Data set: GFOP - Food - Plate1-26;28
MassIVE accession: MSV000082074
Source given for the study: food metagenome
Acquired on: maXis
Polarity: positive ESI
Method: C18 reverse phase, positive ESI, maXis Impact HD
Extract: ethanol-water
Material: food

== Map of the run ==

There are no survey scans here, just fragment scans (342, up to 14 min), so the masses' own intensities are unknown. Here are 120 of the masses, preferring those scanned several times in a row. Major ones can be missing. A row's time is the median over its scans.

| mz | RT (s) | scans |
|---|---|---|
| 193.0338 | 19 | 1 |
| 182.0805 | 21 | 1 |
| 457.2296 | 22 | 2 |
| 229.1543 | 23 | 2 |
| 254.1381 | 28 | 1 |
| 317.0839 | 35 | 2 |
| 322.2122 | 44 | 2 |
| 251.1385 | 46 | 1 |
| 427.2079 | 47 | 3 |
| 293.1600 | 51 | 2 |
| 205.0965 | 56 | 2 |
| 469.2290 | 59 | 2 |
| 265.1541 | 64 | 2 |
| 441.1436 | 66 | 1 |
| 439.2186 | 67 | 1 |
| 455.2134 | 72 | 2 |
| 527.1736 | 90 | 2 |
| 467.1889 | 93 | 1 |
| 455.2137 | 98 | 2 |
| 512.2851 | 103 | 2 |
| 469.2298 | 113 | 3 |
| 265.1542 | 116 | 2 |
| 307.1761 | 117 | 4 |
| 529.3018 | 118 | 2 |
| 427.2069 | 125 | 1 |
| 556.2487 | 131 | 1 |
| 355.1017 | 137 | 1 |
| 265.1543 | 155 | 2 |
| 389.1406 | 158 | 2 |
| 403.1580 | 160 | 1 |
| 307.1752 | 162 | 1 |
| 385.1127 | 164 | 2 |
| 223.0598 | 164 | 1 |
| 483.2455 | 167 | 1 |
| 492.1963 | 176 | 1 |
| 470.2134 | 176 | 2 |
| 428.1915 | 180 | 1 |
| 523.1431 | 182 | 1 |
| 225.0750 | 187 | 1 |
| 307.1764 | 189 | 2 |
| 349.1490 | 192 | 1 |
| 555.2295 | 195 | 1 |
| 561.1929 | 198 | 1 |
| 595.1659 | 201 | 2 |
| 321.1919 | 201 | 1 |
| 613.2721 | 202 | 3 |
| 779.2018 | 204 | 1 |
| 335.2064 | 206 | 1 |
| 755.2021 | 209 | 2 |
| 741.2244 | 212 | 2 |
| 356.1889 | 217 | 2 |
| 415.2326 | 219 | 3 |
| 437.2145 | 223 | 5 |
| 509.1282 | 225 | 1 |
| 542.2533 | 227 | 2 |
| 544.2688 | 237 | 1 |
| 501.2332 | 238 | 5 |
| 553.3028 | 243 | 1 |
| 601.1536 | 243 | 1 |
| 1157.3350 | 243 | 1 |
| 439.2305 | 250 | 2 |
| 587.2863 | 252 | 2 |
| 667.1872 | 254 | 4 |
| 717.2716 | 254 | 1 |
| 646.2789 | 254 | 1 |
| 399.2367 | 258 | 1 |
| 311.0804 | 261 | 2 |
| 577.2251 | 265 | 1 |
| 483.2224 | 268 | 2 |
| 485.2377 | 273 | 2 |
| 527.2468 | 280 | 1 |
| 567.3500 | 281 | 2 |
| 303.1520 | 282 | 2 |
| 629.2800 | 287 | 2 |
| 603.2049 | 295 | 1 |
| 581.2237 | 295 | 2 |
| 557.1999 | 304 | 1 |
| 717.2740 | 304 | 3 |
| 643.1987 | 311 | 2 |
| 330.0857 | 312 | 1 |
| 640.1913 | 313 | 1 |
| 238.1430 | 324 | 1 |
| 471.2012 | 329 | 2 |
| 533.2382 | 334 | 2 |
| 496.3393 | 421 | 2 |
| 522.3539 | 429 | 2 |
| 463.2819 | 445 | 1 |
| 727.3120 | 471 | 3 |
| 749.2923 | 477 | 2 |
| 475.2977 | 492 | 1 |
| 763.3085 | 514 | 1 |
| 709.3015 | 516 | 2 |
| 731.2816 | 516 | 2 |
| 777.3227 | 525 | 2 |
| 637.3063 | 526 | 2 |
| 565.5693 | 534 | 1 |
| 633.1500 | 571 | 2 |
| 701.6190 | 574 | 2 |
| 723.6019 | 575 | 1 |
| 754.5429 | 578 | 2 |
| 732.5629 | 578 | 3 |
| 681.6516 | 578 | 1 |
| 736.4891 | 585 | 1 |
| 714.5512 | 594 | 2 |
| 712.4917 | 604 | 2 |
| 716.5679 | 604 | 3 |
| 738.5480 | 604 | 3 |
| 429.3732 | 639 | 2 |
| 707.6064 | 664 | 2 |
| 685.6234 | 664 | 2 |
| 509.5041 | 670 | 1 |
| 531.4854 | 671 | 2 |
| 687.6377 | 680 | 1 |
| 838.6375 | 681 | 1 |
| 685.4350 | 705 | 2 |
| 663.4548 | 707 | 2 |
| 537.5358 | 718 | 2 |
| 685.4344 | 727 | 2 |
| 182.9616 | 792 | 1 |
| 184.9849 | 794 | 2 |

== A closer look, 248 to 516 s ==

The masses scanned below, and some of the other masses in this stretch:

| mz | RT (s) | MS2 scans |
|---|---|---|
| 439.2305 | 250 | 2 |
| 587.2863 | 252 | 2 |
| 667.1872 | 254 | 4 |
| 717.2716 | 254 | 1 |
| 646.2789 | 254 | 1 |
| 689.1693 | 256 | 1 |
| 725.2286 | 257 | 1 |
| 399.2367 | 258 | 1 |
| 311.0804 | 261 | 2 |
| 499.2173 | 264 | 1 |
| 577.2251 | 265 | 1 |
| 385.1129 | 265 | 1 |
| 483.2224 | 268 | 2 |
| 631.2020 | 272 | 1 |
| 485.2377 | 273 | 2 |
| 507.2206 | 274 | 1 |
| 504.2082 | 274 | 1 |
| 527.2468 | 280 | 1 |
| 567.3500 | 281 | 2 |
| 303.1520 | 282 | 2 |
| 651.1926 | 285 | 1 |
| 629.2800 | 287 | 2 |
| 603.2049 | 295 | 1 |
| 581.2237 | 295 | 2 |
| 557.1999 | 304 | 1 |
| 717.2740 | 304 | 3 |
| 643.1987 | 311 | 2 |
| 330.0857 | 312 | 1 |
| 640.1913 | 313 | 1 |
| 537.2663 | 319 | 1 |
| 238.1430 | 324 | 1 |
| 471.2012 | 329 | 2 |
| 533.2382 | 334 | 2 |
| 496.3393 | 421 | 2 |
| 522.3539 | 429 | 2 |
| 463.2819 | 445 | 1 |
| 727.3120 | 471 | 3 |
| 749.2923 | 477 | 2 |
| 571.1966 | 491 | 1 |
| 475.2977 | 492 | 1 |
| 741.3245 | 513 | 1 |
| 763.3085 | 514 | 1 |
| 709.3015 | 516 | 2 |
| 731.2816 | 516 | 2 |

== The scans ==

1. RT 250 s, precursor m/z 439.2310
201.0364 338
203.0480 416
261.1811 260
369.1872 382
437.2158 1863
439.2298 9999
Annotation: Best ion formula, uncertain: C21H36NaO8+. This scan alone may not settle the call.

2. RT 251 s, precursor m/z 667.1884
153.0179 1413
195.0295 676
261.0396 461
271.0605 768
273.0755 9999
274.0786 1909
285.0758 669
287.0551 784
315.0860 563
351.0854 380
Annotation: Tentatively 6''-O-Malonylnaringin, CC1OC(OC2C(Oc3cc(O)c4c(c3)OC(c3ccc(O)cc3)CC4=O)OC(COC(=O)CC(=O)O)C(O)C2O)C(O)C(O)C1O or a related isomer (C30H34O17, [M+H]+).
Candidates for C30H34O17 [M+H]+, with the chance of each:
6''-O-Malonylnaringin, CC1OC(OC2C(Oc3cc(O)c4c(c3)OC(c3ccc(O)cc3)CC4=O)OC(COC(=O)CC(=O)O)C(O)C2O)C(O)C(O)C1O: 34%
none of these: 66%
Assigned peaks:
153.0179 C7H5O4+
261.0396 C13H9O6+
271.0605 C15H11O5+
273.0755 C15H13O5+
285.0758 C16H13O5+
287.0551 C15H11O6+
315.0860 C17H15O6+

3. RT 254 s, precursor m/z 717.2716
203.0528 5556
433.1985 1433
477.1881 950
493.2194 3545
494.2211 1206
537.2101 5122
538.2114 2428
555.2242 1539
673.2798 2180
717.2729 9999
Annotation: Ion C34H46NaO15+, likely [M+Na]+ of C34H46O15; structure open.
Candidates for C34H46O15 [M+Na]+, with the chance of each:
Nomilin glucoside, CC(=O)OC1CC(=O)OC(C)(C)C2CC(=O)C3(C)C(CCC(C)(C(OC4OC(CO)C(O)C(O)C4O)c4ccoc4)C34OC4C(=O)O)C12C: 27%
none of these: 73%
Assigned peaks:
477.1881 C26H30NaO7+
537.2101 C28H34NaO9+
673.2798 C33H46NaO13+ (CO2 lost)
717.2729 C34H46NaO15+ (precursor)

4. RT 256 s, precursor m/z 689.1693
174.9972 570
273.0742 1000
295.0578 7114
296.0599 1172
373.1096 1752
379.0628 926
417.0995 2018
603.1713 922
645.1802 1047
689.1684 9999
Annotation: Elutes with scan 2, and together they fit one molecule, C30H34O17, as [M+H]+ there and [M+Na]+ here. That would make the ion C30H34NaO17+.
Candidates for C30H34O17 [M+Na]+, with the chance of each:
6''-O-Malonylnaringin, CC1OC(OC2C(Oc3cc(O)c4c(c3)OC(c3ccc(O)cc3)CC4=O)OC(COC(=O)CC(=O)O)C(O)C2O)C(O)C(O)C1O: 44%
none of these: 56%
Assigned peaks:
603.1713 C29H31O14+ (CH3NaO3 lost)
645.1802 C29H34NaO15+ (CO2 lost)
689.1684 C30H34NaO17+ (precursor)

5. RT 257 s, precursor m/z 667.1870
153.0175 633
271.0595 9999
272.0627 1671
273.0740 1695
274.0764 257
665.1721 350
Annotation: Ion C30H35O17+, likely [M+H]+ of C30H34O17; structure open.
Assigned peaks:
153.0175 C7H5O4+
271.0595 C15H11O5+
273.0740 C15H13O5+

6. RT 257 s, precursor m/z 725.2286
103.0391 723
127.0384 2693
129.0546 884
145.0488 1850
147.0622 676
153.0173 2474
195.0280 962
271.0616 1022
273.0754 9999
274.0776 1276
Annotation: [M+H]+ of Melitidin (C33H40O18); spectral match. c1cc(O)ccc1C1CC(=O)c2c(O)cc(OC3OC(COC(=O)CC(C)(O)CC(=O)O)C(O)C(O)C3OC3OC(C)C(O)C(O)C3O)cc2O1 Stereochemistry is not determined. Compound class: Phenylpropanoids and polyketides / Flavonoids.
Assigned peaks:
103.0391 C4H7O3+
127.0384 C6H7O3+
129.0546 C6H9O3+
145.0488 C6H9O4+
153.0173 C7H5O4+
195.0280 C9H7O5+
273.0754 C15H13O5+

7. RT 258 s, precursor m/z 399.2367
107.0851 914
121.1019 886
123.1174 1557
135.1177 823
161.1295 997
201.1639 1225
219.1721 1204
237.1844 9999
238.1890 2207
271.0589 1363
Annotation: Ion C21H35O7+, likely [M+H]+ of C21H34O7; structure open.
Assigned peaks:
107.0851 C8H11+
123.1174 C9H15+
201.1639 C15H21+
219.1721 C15H23O+
237.1844 C15H25O2+

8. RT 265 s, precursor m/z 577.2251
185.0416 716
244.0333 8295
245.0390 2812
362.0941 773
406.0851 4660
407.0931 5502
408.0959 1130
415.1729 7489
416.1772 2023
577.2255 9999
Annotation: Ion C27H38NaO12+, likely [M+Na]+ of C27H38O12; structure open.
Assigned peaks:
185.0416 C6H10NaO5+
244.0333 C11H9NaO5+•
406.0851 C17H19NaO10+•
577.2255 C27H38NaO12+ (precursor)

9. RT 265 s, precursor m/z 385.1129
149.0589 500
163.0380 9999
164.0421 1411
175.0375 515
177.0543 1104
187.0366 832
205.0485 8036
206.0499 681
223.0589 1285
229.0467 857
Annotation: Ion C17H21O10+, likely [M+H]+ of C17H20O10; structure open. Likely class: Organooxygen compounds.
Assigned peaks:
149.0589 C9H9O2+
163.0380 C9H7O3+
175.0375 C10H7O3+
177.0543 C10H9O3+
205.0485 C11H9O4+
223.0589 C11H11O5+

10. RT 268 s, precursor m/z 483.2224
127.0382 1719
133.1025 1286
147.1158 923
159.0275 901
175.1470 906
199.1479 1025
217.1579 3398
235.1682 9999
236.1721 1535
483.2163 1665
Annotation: Ion C24H35O10+, likely [M+H]+ of C24H34O10; structure open. Likely class: Prenol lipids.
Assigned peaks:
127.0382 C6H7O3+
147.1158 C11H15+
159.0275 C6H7O5+
175.1470 C13H19+
199.1479 C15H19+
217.1579 C15H21O+
235.1682 C15H23O2+
483.2163 C24H35O10+ (precursor)

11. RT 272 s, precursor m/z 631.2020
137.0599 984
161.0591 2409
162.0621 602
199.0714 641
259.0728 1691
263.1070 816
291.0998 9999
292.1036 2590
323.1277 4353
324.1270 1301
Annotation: The ion is C31H35O14+.
Assigned peaks:
137.0599 C8H9O2+
161.0591 C10H9O2+
259.0728 C18H11O2+
263.1070 C18H15O2+
291.0998 C19H15O3+
323.1277 C20H19O4+

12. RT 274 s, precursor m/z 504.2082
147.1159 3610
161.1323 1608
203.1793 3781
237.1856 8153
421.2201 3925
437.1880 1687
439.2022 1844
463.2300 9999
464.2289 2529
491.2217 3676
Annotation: By mass alone: 161.1323 C12H17+, 147.1159 C11H15+.

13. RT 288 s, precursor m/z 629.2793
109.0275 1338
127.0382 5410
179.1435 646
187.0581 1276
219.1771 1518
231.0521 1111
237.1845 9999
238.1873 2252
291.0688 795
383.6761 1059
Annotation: Ion C30H45O14+, likely [M+H]+ of C30H44O14; structure open.
Assigned peaks:
109.0275 C6H5O2+
127.0382 C6H7O3+
179.1435 C12H19O+
187.0581 C8H11O5+
237.1845 C15H25O2+
291.0688 C11H15O9+

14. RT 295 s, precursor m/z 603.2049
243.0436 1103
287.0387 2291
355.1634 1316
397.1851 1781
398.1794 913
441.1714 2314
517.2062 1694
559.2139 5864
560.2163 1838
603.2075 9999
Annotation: Mass differences fit CO2 to 559.2139, C3H2O3 to 517.2062. Ranked ion formulas (unconfirmed): C34H37O6P2+, score 0.15.

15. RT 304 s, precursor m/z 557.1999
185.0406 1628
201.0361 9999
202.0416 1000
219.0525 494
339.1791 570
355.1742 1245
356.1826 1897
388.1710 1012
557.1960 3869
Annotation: Best ion formula, uncertain: C27H34NaO11+.
Candidates for C27H34O11 [M+Na]+, with the chance of each:
CC(=CCOc1c2ccoc2cc2oc(=O)ccc12)CCC(OC1OC(CO)C(O)C(O)C1O)C(C)(C)O: 11%
none of these: 89%
Assigned peaks:
185.0406 C6H10NaO5+
201.0361 C6H10NaO6+
339.1791 C18H27O6+
355.1742 C18H27O7+
356.1826 C18H28O7+•
557.1960 C27H34NaO11+ (precursor)

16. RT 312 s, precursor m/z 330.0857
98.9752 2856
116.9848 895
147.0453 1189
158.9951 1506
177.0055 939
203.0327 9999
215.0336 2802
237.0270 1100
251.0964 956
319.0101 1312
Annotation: Not annotated.

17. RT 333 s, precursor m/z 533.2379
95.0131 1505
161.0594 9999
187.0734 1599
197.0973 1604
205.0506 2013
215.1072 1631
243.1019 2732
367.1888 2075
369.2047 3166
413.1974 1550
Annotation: Tentatively Nomilinic acid, CC(=O)OC(CC(=O)O)C1(C)C(C(C)(C)O)CC(=O)C2(C)C1CCC1(C)C(c3ccoc3)OC(=O)C3OC312 or a related isomer (C28H36O10, [M+H]+).
Candidates for C28H36O10 [M+H]+, with the chance of each:
Nomilinic acid, CC(=O)OC(CC(=O)O)C1(C)C(C(C)(C)O)CC(=O)C2(C)C1CCC1(C)C(c3ccoc3)OC(=O)C3OC312: 29%
CC(=O)OC(C)(C)C1C(=O)CC2(C)C(CCC3(C)C(c4ccoc4)OC(=O)C4OC432)C1(C)C(O)CC(=O)O: 6%
CC(=O)OC1CC2C(C)(C)OC(=O)CC(O)C2(C)C2C(O)CC3(C)C(c4ccoc4)OC(=O)C4OC43C12C: 5%
none of these: 60%
Assigned peaks:
95.0131 C5H3O2+
161.0594 C10H9O2+
187.0734 C12H11O2+
215.1072 C14H15O2+
243.1019 C15H15O3+
367.1888 C23H27O4+
369.2047 C23H29O4+

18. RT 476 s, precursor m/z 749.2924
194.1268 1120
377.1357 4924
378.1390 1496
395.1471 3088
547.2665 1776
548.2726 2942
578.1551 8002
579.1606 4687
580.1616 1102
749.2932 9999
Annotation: Tentatively CC(=CCOc1c2c(cc3occc13)OC1(C=C2)OC(CCC(C)=CCOc2c3ccoc3cc3oc(=O)ccc23)C(C)(C)O1)CCC(O)C(C)(C)O or a related isomer (C42H46O11, [M+Na]+). Likely class: Coumarins and derivatives.
Candidates for C42H46O11 [M+Na]+, with the chance of each:
CC(=CCOc1c2c(cc3occc13)OC1(C=C2)OC(CCC(C)=CCOc2c3ccoc3cc3oc(=O)ccc23)C(C)(C)O1)CCC(O)C(C)(C)O: 37%
Paradisin A, CC(=CCOc1c2ccoc2cc2oc(=O)ccc12)CCC(OC(C)(C)C(O)CCC(C)=CCOc1c2ccoc2cc2oc(=O)ccc12)C(C)(C)O: 19%
CC(=CCOc1c2c(cc3ccoc13)OC1(C=C2)OC(CCC(C)=CCOc2c3ccoc3cc3oc(=O)ccc23)C(C)(C)O1)CCC(O)C(C)(C)O: 4%
none of these: 40%
Assigned peaks:
578.1551 C32H27NaO9+•
749.2932 C42H46NaO11+ (precursor)

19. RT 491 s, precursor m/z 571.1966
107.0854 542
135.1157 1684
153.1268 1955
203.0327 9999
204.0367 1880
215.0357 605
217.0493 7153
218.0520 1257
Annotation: By mass alone: 135.1157 C10H15+, 107.0854 C8H11+. Ranked ion formulas (unconfirmed): C21H35N2O16+, score 0.12.

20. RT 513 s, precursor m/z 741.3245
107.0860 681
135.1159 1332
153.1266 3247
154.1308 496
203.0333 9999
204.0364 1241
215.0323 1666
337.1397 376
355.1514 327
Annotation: Best ion formula, uncertain: C43H49O11+.
Candidates for C43H48O11 [M+H]+, with the chance of each:
CC(=CCOc1c2ccoc2cc2oc(=O)ccc12)CCCC(OC(C)(C)C(O)CCC(C)=CCOc1c2ccoc2cc2oc(=O)ccc12)C(C)(C)O (in silico): 11%
none of these: 89%
Assigned peaks:
107.0860 C8H11+
135.1159 C10H15+
153.1266 C10H17O+
203.0333 C11H7O4+
215.0323 C12H7O4+

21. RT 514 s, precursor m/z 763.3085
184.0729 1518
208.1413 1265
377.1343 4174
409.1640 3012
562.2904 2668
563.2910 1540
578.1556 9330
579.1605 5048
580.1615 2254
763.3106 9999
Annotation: Ion C43H48NaO11+, likely [M+Na]+ of C43H48O11; structure open.
Candidates for C43H48O11 [M+Na]+, with the chance of each:
COC(C)(C)C(O)CCC(C)=CCOc1c2c(cc3occc13)OC1(C=C2)OC(CCC(C)=CCOc2c3ccoc3cc3oc(=O)ccc23)C(C)(C)O1 (in silico): 8%
CC(=CCOc1c2c(cc3occc13)OC1(C=C2)OC(CCC(C)=CCOc2c3ccoc3cc3oc(=O)ccc23)C(C)(C)O1)CCCC(O)C(C)(C)O (in silico): 5%
none of these: 87%
Assigned peaks:
578.1556 C32H27NaO9+•
763.3106 C43H48NaO11+ (precursor)

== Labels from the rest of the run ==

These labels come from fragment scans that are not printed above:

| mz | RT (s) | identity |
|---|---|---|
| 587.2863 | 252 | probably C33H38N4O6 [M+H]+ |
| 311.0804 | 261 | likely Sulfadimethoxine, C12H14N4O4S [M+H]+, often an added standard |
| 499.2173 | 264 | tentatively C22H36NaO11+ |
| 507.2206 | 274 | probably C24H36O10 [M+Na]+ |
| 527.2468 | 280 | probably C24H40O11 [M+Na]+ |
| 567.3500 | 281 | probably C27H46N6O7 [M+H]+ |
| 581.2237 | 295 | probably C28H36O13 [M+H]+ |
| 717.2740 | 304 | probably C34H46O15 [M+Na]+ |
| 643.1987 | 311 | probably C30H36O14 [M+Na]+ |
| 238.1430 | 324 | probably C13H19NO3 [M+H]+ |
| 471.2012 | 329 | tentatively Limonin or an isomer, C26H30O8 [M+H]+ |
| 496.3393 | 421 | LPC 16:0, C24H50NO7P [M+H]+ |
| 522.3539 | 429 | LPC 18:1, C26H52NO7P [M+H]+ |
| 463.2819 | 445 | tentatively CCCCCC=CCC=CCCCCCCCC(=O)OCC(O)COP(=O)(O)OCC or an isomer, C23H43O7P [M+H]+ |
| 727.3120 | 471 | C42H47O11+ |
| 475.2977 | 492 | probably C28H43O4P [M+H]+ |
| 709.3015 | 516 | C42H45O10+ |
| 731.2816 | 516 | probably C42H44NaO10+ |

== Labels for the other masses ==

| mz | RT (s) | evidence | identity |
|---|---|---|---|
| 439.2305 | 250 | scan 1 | tentatively C21H36NaO8+ |
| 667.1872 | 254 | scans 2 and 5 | tentatively 6''-O-Malonylnaringin or an isomer, C30H34O17 [M+H]+ |
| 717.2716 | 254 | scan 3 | probably C34H46O15 [M+Na]+ |
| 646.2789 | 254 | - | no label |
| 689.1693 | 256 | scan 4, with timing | probably [M+Na]+ of the molecule that gives 667.1872 (tentatively 6''-O-Malonylnaringin or an isomer) |
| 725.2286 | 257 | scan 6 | putatively Melitidin or an isomer, C33H40O18 [M+H]+ |
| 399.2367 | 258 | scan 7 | probably C21H34O7 [M+H]+ |
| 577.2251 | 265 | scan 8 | probably C27H38O12 [M+Na]+ |
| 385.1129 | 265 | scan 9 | probably C17H20O10 [M+H]+ |
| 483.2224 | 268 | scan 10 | probably C24H34O10 [M+H]+ |
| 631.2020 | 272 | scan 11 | C31H35O14+ |
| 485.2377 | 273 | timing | probably [M+H]+ of the molecule that gives 507.2206 (C24H36O10) |
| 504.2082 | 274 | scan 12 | no label |
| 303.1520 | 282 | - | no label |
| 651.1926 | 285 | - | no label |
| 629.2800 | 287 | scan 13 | probably C30H44O14 [M+H]+ |
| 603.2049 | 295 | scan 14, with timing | probably [M+Na]+ of the molecule that gives 581.2237 (C28H36O13) |
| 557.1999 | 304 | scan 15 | tentatively C27H34NaO11+ |
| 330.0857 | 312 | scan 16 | no label |
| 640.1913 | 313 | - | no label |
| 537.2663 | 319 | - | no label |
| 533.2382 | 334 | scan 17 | tentatively Nomilinic acid or an isomer, C28H36O10 [M+H]+ |
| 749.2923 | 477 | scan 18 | tentatively CC(=CCOc1c2c(cc3occc13)OC1(C=C2)OC(CCC(C)=CCOc2c3ccoc3cc3oc(=O)ccc23)C(C)(C)O1)CCC(O)C(C)(C)O or an isomer, C42H46O11 [M+Na]+ |
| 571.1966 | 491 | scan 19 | no label |
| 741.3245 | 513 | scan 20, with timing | probably [M+H]+ of the molecule that gives 763.3085 (C43H48O11) |
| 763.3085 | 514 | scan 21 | probably C43H48O11 [M+Na]+ |

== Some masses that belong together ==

- At 254 s, 2 masses probably come from one molecule, tentatively 6''-O-Malonylnaringin or an isomer (C30H34O17): 667.1872 [M+H]+ and 689.1693 [M+Na]+.
- At 274 s, 2 masses probably come from one molecule, C24H36O10: 507.2206 [M+Na]+ and 485.2377 [M+H]+.
- At 295 s, 2 masses probably come from one molecule, C28H36O13: 581.2237 [M+H]+ and 603.2049 [M+Na]+.
- At 514 s, 2 masses probably come from one molecule, C43H48O11: 763.3085 [M+Na]+ and 741.3245 [M+H]+.